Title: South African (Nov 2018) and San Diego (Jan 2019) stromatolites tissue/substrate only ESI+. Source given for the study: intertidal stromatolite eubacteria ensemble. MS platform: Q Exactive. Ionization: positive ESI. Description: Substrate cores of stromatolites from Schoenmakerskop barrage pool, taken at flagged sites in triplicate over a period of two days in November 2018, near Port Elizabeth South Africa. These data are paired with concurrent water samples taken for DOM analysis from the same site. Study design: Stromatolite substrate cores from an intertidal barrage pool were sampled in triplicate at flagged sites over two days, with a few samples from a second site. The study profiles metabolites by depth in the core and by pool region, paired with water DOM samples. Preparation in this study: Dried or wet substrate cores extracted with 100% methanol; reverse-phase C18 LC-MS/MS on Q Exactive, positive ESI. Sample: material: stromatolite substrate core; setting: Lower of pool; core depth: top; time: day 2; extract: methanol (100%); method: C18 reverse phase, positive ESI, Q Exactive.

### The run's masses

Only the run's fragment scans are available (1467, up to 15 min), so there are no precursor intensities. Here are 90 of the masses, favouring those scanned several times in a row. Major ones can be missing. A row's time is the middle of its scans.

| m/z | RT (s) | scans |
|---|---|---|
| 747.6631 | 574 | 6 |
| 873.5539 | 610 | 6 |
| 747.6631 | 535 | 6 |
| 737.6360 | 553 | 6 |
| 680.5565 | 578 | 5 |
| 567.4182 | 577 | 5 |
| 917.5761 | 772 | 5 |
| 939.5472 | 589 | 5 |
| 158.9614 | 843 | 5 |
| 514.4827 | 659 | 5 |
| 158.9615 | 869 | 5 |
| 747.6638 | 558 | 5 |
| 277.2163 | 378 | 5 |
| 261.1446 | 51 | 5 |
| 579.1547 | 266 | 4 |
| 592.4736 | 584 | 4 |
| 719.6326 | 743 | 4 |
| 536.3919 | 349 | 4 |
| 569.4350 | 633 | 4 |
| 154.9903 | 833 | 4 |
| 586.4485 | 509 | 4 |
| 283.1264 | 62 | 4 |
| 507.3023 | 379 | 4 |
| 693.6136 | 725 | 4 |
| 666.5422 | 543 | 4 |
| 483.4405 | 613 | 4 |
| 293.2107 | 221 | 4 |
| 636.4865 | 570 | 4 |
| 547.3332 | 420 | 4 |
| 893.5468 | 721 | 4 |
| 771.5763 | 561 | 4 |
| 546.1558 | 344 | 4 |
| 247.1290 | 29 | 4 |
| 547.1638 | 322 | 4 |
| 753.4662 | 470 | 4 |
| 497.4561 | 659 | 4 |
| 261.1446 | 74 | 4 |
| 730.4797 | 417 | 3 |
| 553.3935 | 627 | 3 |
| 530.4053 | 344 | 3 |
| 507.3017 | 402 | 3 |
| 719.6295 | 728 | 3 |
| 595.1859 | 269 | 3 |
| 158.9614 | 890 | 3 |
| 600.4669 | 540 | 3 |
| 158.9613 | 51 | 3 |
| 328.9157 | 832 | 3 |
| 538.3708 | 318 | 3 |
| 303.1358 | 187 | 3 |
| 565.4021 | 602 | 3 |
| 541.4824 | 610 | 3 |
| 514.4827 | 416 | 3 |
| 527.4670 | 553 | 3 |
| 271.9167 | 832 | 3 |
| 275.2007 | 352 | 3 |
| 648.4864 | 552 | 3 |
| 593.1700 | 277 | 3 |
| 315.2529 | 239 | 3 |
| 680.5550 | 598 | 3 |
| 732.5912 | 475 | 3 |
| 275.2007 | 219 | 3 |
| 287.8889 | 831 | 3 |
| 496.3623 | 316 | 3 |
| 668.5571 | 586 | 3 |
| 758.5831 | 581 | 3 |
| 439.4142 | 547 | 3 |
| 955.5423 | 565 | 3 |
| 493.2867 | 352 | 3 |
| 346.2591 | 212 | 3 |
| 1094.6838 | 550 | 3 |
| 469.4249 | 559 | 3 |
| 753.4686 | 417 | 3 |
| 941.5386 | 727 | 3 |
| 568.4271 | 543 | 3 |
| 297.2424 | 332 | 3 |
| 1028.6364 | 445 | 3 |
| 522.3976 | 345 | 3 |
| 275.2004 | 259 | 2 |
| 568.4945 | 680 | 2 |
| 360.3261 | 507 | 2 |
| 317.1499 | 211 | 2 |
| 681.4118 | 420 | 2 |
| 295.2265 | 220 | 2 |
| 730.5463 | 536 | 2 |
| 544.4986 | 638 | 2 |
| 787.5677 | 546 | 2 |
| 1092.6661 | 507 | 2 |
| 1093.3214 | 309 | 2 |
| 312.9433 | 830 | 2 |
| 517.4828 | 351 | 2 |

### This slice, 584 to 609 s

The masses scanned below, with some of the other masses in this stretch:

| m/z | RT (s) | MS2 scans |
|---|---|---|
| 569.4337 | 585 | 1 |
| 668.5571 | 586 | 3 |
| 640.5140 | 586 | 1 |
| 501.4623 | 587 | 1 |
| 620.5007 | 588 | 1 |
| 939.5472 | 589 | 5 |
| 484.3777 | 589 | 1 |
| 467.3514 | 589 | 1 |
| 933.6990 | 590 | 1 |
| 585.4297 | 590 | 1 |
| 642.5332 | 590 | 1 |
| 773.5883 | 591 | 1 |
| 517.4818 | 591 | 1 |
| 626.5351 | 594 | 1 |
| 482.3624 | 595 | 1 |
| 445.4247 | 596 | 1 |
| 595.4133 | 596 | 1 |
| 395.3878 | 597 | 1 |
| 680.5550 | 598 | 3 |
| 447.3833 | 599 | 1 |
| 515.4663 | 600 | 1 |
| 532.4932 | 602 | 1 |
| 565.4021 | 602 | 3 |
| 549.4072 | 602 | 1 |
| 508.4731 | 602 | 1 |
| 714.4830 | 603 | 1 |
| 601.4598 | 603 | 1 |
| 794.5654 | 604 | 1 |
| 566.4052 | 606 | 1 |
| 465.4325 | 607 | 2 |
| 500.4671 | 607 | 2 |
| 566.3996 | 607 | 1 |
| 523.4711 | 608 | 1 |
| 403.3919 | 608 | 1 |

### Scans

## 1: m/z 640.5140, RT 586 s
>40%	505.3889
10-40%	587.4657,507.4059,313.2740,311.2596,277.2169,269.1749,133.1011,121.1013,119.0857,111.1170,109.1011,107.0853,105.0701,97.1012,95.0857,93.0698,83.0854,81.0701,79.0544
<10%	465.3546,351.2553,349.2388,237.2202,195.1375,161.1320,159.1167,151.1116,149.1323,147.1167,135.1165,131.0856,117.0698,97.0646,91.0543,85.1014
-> Best ion formula, uncertain: C37H70NO7+.
Assigned peaks:
  587.4657 = C37H63O5+
  507.4059 = C31H55O5+
  313.2740 = C19H37O3+
  311.2596 = C22H33N+•
  277.2169 = C18H29O2+
  269.1749 = C15H25O4+
  237.2202 = C16H29O+
  195.1375 = C12H19O2+
  161.1320 = C12H17+
  159.1167 = C12H15+
  151.1116 = C10H15O+
  149.1323 = C11H17+
  147.1167 = C11H15+
  135.1165 = C10H15+
  133.1011 = C10H13+
  131.0856 = C10H11+
  121.1013 = C9H13+
  119.0857 = C9H11+
  117.0698 = C9H9+
  111.1170 = C8H15+
  109.1011 = C8H13+
  107.0853 = C8H11+
  105.0701 = C8H9+
  97.1012 = C7H13+
  97.0646 = C6H9O+
  95.0857 = C7H11+
  93.0698 = C7H9+
  91.0543 = C7H7+
  85.1014 = C6H13+
  83.0854 = C6H11+
  81.0701 = C6H9+
  79.0544 = C6H7+

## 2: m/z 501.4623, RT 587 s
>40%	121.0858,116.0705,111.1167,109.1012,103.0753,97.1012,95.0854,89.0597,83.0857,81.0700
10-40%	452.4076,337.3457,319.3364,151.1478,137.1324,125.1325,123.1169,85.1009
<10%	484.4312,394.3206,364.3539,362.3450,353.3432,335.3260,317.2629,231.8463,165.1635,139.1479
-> Best ion formula, uncertain: C29H61N2O4+.
Assigned peaks:
  337.3457 = C23H45O+
  165.1635 = C12H21+
  151.1478 = C11H19+
  139.1479 = C10H19+
  137.1324 = C10H17+
  125.1325 = C9H17+
  123.1169 = C9H15+
  121.0858 = C5H13O3+
  116.0705 = C5H10NO2+
  111.1167 = C8H15+
  109.1012 = C8H13+
  103.0753 = C5H11O2+
  97.1012 = C7H13+
  95.0854 = C7H11+
  85.1009 = C6H13+
  83.0857 = C6H11+
  81.0700 = C6H9+

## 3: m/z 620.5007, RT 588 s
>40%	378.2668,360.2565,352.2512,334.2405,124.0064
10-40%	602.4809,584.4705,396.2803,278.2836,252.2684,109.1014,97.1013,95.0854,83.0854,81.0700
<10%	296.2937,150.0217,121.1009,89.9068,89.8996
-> Small ions: 121.1009 C9H13+, 109.1014 C8H13+, 97.1013 C7H13+, 95.0854 C7H11+, 83.0854 C6H11+, 81.0700 C6H9+. No confident formula. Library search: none.

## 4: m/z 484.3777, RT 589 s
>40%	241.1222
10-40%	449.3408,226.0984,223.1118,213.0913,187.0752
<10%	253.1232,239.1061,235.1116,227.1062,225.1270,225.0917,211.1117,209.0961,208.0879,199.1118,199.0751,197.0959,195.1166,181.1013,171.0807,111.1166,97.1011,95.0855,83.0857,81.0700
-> Likely formula C31H46O3 ([M+NH4]+, ion C31H50NO3+). Likely class: Prenol lipids.
Assigned peaks:
  449.3408 = C31H45O2+
  241.1222 = C16H17O2+
  235.1116 = C17H15O+
  227.1062 = C15H15O2+
  226.0984 = C15H14O2+•
  225.1270 = C16H17O+
  223.1118 = C16H15O+
  213.0913 = C14H13O2+
  211.1117 = C15H15O+
  209.0961 = C15H13O+
  199.1118 = C14H15O+
  199.0751 = C13H11O2+
  197.0959 = C14H13O+
  187.0752 = C12H11O2+
  181.1013 = C14H13+
  171.0807 = C12H11O+
  97.1011 = C7H13+
  83.0857 = C6H11+
  81.0700 = C6H9+
Structure candidates for C31H46O3 [M+NH4]+, most likely first:
  omega-hydroxyphylloquinone, CC(=CCC1=C(C)C(=O)c2ccccc2C1=O)CCCC(C)CCCC(C)CCCC(C)CO: 0.11
  Phytonadione epoxide, (E,2S,3R)-, CC(=CCC12OC1(C)C(=O)c1ccccc1C2=O)CCCC(C)CCCC(C)CCCC(C)C: 0.11
  CC(=CCC1=C(C)C(=O)c2ccccc2C1=O)CC(O)CC(C)CCCC(C)CCCC(C)C: 0.04
  CC1=C(CC2OC2(C)CCCC(C)CCCC(C)CCCC(C)C)C(=O)c2ccccc2C1=O: 0.03
  not listed: 0.71

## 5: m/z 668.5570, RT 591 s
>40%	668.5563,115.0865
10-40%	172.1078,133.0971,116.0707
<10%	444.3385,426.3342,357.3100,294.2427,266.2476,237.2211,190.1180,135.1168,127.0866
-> Small ions: 172.1078 C7H14N3O2+, 133.0971 C5H13N2O2+, 116.0707 C5H10NO2+, 115.0865 C5H11N2O+. Ranked ion formulas (unconfirmed): C38H74N3O6+, score 0.24. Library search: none.

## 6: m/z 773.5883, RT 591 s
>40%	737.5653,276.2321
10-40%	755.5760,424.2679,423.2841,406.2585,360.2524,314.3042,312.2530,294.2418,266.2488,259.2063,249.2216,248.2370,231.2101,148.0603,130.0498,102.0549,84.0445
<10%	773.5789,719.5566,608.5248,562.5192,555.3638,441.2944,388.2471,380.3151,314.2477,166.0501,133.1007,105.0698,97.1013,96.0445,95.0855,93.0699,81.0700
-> Mass differences fit H2O to 755.5760, 2 H2O to 737.5653. Small ions: 148.0603 C5H10NO4+, 133.1007 C10H13+, 130.0498 C5H8NO3+, 105.0698 C8H9+, 102.0549 C4H8NO2+, 97.1013 C7H13+, 96.0445 C5H6NO+, 95.0855 C7H11+, 93.0699 C7H9+, 84.0445 C4H6NO+, 81.0700 C6H9+. Often a marker: 84.0445 (glutamate or glutamine fragment); isomers are possible. No confident formula. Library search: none.

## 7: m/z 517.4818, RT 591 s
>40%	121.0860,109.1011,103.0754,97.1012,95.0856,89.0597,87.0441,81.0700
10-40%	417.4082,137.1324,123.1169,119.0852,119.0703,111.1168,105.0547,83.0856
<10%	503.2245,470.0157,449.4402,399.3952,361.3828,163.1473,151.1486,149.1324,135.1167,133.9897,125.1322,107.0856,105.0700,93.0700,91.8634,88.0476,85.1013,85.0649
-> Ranked ion formulas (unconfirmed): C31H65O5+, score 0.77. The first would be C31H64O5 as [M+H]+. Under C31H65O5+: assigned product ions: 417.4082 C29H53O+, 163.1473 C12H19+, 151.1486 C11H19+, 149.1324 C11H17+, 137.1324 C10H17+, 135.1167 C10H15+, 125.1322 C9H17+, 123.1169 C9H15+, 121.0860 C5H13O3+, 119.0852 C9H11+, 119.0703 C5H11O3+, 111.1168 C8H15+, 109.1011 C8H13+, 107.0856 C8H11+, 105.0700 C8H9+, 105.0547 C4H9O3+, 103.0754 C5H11O2+, 97.1012 C7H13+, 95.0856 C7H11+, 87.0441 C4H7O2+, 85.1013 C6H13+, 85.0649 C5H9O+, 83.0856 C6H11+, 81.0700 C6H9+. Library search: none.

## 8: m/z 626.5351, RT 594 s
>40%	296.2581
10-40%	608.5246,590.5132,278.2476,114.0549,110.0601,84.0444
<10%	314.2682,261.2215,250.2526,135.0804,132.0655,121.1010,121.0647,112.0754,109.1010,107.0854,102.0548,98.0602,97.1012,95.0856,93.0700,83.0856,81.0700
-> A weak lead: Cer 37:2;O5, C37H71NO6, [M+H]+.
Assigned peaks:
  608.5246 = C37H70NO5+
  590.5132 = C37H68NO4+
  314.2682 = C18H36NO3+
  296.2581 = C18H34NO2+
  278.2476 = C18H32NO+
  132.0655 = C5H10NO3+
  114.0549 = C5H8NO2+
  112.0754 = C6H10NO+
  110.0601 = C6H8NO+
  107.0854 = C8H11+
  102.0548 = C4H8NO2+
  98.0602 = C5H8NO+
  97.1012 = C7H13+
  95.0856 = C7H11+
  93.0700 = C7H9+
  84.0444 = C4H6NO+
  83.0856 = C6H11+
  81.0700 = C6H9+

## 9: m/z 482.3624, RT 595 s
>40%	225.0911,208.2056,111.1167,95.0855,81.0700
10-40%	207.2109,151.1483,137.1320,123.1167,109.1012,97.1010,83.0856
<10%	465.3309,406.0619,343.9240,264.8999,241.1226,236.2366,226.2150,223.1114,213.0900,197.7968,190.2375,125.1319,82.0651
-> Ion formula C31H48NO3+; adduct and structure open.
Assigned peaks:
  241.1226 = C16H17O2+
  225.0911 = C15H13O2+
  223.1114 = C16H15O+
  208.2056 = C14H26N+
  207.2109 = C15H27+
  151.1483 = C11H19+
  137.1320 = C10H17+
  125.1319 = C9H17+
  123.1167 = C9H15+
  111.1167 = C8H15+
  109.1012 = C8H13+
  97.1010 = C7H13+
  95.0855 = C7H11+
  83.0856 = C6H11+
  81.0700 = C6H9+

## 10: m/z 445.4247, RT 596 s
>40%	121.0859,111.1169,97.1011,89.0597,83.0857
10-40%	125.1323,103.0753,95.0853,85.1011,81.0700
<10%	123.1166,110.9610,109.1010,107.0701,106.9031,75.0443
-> Formula C27H56O4 ([M+H]+), rings plus double bonds: 0. No structure assigned.
Assigned peaks:
  125.1323 = C9H17+
  123.1166 = C9H15+
  121.0859 = C5H13O3+
  111.1169 = C8H15+
  109.1010 = C8H13+
  107.0701 = C4H11O3+
  103.0753 = C5H11O2+
  97.1011 = C7H13+
  95.0853 = C7H11+
  85.1011 = C6H13+
  83.0857 = C6H11+
  81.0700 = C6H9+
  75.0443 = C3H7O2+

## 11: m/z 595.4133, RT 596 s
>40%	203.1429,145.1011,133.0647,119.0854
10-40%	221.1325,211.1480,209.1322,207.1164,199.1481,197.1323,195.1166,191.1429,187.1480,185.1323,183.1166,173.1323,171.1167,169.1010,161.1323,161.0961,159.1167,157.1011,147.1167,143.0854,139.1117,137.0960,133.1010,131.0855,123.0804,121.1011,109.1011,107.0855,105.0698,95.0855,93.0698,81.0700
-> Best ion formula, uncertain: C41H55O3+.
Assigned peaks:
  221.1325 = C17H17+
  211.1480 = C16H19+
  209.1322 = C16H17+
  207.1164 = C16H15+
  203.1429 = C14H19O+
  199.1481 = C15H19+
  197.1323 = C15H17+
  195.1166 = C15H15+
  191.1429 = C13H19O+
  187.1480 = C14H19+
  185.1323 = C14H17+
  183.1166 = C14H15+
  173.1323 = C13H17+
  171.1167 = C13H15+
  169.1010 = C13H13+
  161.1323 = C12H17+
  161.0961 = C11H13O+
  159.1167 = C12H15+
  157.1011 = C12H13+
  147.1167 = C11H15+
  145.1011 = C11H13+
  143.0854 = C11H11+
  139.1117 = C9H15O+
  137.0960 = C9H13O+
  133.1010 = C10H13+
  133.0647 = C9H9O+
  131.0855 = C10H11+
  123.0804 = C8H11O+
  121.1011 = C9H13+
  119.0854 = C9H11+
  109.1011 = C8H13+
  107.0855 = C8H11+
  105.0698 = C8H9+
  95.0855 = C7H11+
  93.0698 = C7H9+
  81.0700 = C6H9+

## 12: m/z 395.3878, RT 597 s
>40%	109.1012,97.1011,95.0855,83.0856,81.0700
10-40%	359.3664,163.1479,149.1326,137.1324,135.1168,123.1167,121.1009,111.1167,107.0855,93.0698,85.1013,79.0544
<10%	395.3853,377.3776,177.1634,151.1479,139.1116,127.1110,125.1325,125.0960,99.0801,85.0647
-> Ion formula C26H51O2+; adduct and structure open.
Assigned peaks:
  395.3853 = C26H51O2+ (precursor)
  377.3776 = C26H49O+
  359.3664 = C26H47+
  177.1634 = C13H21+
  163.1479 = C12H19+
  151.1479 = C11H19+
  149.1326 = C11H17+
  139.1116 = C9H15O+
  137.1324 = C10H17+
  135.1168 = C10H15+
  125.1325 = C9H17+
  125.0960 = C8H13O+
  123.1167 = C9H15+
  121.1009 = C9H13+
  111.1167 = C8H15+
  109.1012 = C8H13+
  107.0855 = C8H11+
  97.1011 = C7H13+
  95.0855 = C7H11+
  93.0698 = C7H9+
  85.1013 = C6H13+
  85.0647 = C5H9O+
  83.0856 = C6H11+
  81.0700 = C6H9+
  79.0544 = C6H7+

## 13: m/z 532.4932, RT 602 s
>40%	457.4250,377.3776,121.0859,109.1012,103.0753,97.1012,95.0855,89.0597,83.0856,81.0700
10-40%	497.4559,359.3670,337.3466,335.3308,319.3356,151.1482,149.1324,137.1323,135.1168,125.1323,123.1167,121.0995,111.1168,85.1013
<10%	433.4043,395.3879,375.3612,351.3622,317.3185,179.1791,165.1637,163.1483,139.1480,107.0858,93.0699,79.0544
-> Mass differences fit H2O + NH3 to 497.4559. Ranked ion formulas (unconfirmed): C31H66NO5+, score 0.69. The first would be C31H62O5 as [M+NH4]+. Under C31H66NO5+: assigned ions: 497.4559 C31H61O4+, 457.4250 C28H57O4+, 433.4043 C29H53O2+, 179.1791 C13H23+, 165.1637 C12H21+, 163.1483 C12H19+, 151.1482 C11H19+, 149.1324 C11H17+, 139.1480 C10H19+, 137.1323 C10H17+, 135.1168 C10H15+, 125.1323 C9H17+, 123.1167 C9H15+, 121.0859 C5H13O3+, 111.1168 C8H15+, 109.1012 C8H13+, 107.0858 C8H11+, 103.0753 C5H11O2+, 97.1012 C7H13+, 95.0855 C7H11+, 93.0699 C7H9+, 85.1013 C6H13+, 83.0856 C6H11+, 81.0700 C6H9+, 79.0544 C6H7+. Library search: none.

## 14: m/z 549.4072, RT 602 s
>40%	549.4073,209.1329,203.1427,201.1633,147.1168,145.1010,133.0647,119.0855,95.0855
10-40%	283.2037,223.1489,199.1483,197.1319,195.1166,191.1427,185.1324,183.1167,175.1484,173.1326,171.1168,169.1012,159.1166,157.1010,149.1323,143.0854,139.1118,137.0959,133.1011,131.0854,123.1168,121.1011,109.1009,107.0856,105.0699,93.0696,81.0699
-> Likely formula C40H52O ([M+H]+, ion C40H53O+).
Assigned peaks:
  549.4073 = C40H53O+ (precursor)
  223.1489 = C17H19+
  209.1329 = C16H17+
  203.1427 = C14H19O+
  201.1633 = C15H21+
  199.1483 = C15H19+
  197.1319 = C15H17+
  195.1166 = C15H15+
  191.1427 = C13H19O+
  185.1324 = C14H17+
  183.1167 = C14H15+
  175.1484 = C13H19+
  173.1326 = C13H17+
  171.1168 = C13H15+
  169.1012 = C13H13+
  159.1166 = C12H15+
  157.1010 = C12H13+
  149.1323 = C11H17+
  147.1168 = C11H15+
  145.1010 = C11H13+
  143.0854 = C11H11+
  139.1118 = C9H15O+
  137.0959 = C9H13O+
  133.1011 = C10H13+
  133.0647 = C9H9O+
  131.0854 = C10H11+
  123.1168 = C9H15+
  121.1011 = C9H13+
  119.0855 = C9H11+
  109.1009 = C8H13+
  107.0856 = C8H11+
  105.0699 = C8H9+
  95.0855 = C7H11+
  93.0696 = C7H9+
  81.0699 = C6H9+

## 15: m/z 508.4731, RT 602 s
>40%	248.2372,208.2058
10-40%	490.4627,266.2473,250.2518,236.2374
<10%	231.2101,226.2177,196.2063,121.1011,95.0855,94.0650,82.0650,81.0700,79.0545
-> Likely the lipid Cer 32:2;O2 (C32H61NO3, [M+H]+).
Assigned peaks:
  490.4627 = C32H60NO2+
  266.2473 = C17H32NO+
  248.2372 = C17H30N+
  236.2374 = C16H30N+
  208.2058 = C14H26N+
  196.2063 = C13H26N+
  95.0855 = C7H11+
  94.0650 = C6H8N+
  82.0650 = C5H8N+

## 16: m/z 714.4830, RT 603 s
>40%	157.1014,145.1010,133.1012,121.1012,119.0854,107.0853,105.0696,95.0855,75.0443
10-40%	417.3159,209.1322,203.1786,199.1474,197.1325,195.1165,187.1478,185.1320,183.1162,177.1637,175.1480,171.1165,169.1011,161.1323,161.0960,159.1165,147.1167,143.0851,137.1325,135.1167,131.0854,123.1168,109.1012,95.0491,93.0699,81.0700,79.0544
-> Small ions: 171.1165 C13H15+, 169.1011 C13H13+, 161.1323 C12H17+, 159.1165 C12H15+, 157.1014 C12H13+, 147.1167 C11H15+, 145.1010 C11H13+, 143.0851 C11H11+, 137.1325 C10H17+, 135.1167 C10H15+, 133.1012 C10H13+, 131.0854 C10H11+, 123.1168 C9H15+, 121.1012 C9H13+, 119.0854 C9H11+, 109.1012 C8H13+, 107.0853 C8H11+, 105.0696 C8H9+, 95.0855 C7H11+, 95.0491 C6H7O+, 93.0699 C7H9+, 81.0700 C6H9+, 79.0544 C6H7+, 75.0443 C3H7O2+. Ranked ion formulas (unconfirmed): C44H64N3O5+, score 0.10. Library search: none.

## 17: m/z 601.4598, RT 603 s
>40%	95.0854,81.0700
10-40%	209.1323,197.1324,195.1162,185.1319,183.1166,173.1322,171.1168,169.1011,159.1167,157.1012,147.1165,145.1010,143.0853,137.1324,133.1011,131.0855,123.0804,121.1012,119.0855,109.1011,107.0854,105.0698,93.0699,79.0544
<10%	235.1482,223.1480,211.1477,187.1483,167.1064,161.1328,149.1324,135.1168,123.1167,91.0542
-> Small ions: 173.1322 C13H17+, 171.1168 C13H15+, 169.1011 C13H13+, 161.1328 C12H17+, 159.1167 C12H15+, 157.1012 C12H13+, 149.1324 C11H17+, 147.1165 C11H15+, 145.1010 C11H13+, 143.0853 C11H11+, 137.1324 C10H17+, 135.1168 C10H15+, 133.1011 C10H13+, 131.0855 C10H11+, 123.1167 C9H15+, 123.0804 C8H11O+, 121.1012 C9H13+, 119.0855 C9H11+, 109.1011 C8H13+, 107.0854 C8H11+, 105.0698 C8H9+, 95.0854 C7H11+, 93.0699 C7H9+, 91.0542 C7H7+, 81.0700 C6H9+, 79.0544 C6H7+. Ranked ion formulas (unconfirmed): C34H66O6P+, score 0.25; C41H61O3+, score 0.19. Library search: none.

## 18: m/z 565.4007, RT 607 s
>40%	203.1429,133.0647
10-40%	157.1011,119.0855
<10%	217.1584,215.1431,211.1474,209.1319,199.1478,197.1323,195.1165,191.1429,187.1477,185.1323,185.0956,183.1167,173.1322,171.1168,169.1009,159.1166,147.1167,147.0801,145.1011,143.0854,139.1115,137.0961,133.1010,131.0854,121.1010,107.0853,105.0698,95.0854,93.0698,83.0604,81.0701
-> Small ions: 171.1168 C13H15+, 159.1166 C12H15+, 157.1011 C12H13+, 147.1167 C11H15+, 145.1011 C11H13+, 139.1115 C9H15O+, 137.0961 C9H13O+, 133.1010 C10H13+, 119.0855 C9H11+, 105.0698 C8H9+, 95.0854 C7H11+, 83.0604 C4H7N2+, 81.0701 C6H9+. Ranked ion formulas (unconfirmed): C35H53N2O4+, score 0.22. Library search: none. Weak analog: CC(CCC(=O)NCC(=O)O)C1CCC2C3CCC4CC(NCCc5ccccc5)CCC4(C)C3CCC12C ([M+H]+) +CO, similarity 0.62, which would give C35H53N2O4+.

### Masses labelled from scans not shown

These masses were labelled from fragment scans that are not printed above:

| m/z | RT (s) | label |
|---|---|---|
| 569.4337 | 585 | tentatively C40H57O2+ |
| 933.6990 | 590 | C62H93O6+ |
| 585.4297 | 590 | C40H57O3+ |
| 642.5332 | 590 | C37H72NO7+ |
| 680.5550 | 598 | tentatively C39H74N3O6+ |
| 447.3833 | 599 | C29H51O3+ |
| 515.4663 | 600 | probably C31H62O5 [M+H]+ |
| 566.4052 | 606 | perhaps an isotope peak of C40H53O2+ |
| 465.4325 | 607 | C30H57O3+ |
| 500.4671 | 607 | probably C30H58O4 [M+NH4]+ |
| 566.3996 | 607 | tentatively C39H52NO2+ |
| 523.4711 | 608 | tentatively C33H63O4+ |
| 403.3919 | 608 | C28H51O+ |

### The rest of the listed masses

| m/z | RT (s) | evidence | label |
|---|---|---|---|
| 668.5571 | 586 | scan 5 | unassigned |
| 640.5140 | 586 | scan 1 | tentatively C37H70NO7+ |
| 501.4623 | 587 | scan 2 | tentatively C29H61N2O4+ |
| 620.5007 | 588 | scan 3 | unassigned |
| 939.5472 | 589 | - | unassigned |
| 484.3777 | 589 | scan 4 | probably C31H46O3 [M+NH4]+ |
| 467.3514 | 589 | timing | probably [M+H]+ of the molecule that gives 484.3777 (C31H46O3) |
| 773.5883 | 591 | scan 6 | unassigned |
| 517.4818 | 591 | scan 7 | unassigned |
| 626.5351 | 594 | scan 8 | tentatively Cer 37:2;O5, C37H71NO6 [M+H]+ |
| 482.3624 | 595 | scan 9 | C31H48NO3+ |
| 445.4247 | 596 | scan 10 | probably C27H56O4 [M+H]+ |
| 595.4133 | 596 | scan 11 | tentatively C41H55O3+ |
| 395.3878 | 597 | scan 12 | C26H51O2+ |
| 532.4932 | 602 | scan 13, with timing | probably [M+NH4]+ of the molecule that gives 515.4663 (C31H62O5) |
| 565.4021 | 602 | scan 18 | unassigned |
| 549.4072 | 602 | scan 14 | probably C40H52O [M+H]+ |
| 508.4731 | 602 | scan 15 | likely Cer 32:2;O2, C32H61NO3 [M+H]+ |
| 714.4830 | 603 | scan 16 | unassigned |
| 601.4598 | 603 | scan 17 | unassigned |
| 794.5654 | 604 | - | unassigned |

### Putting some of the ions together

- At 589 s, 2 masses probably come from one molecule, C31H46O3: 484.3777 [M+NH4]+ and 467.3514 [M+H]+.
- At 600 s, 2 masses probably come from one molecule, C31H62O5: 515.4663 [M+H]+ and 532.4932 [M+NH4]+.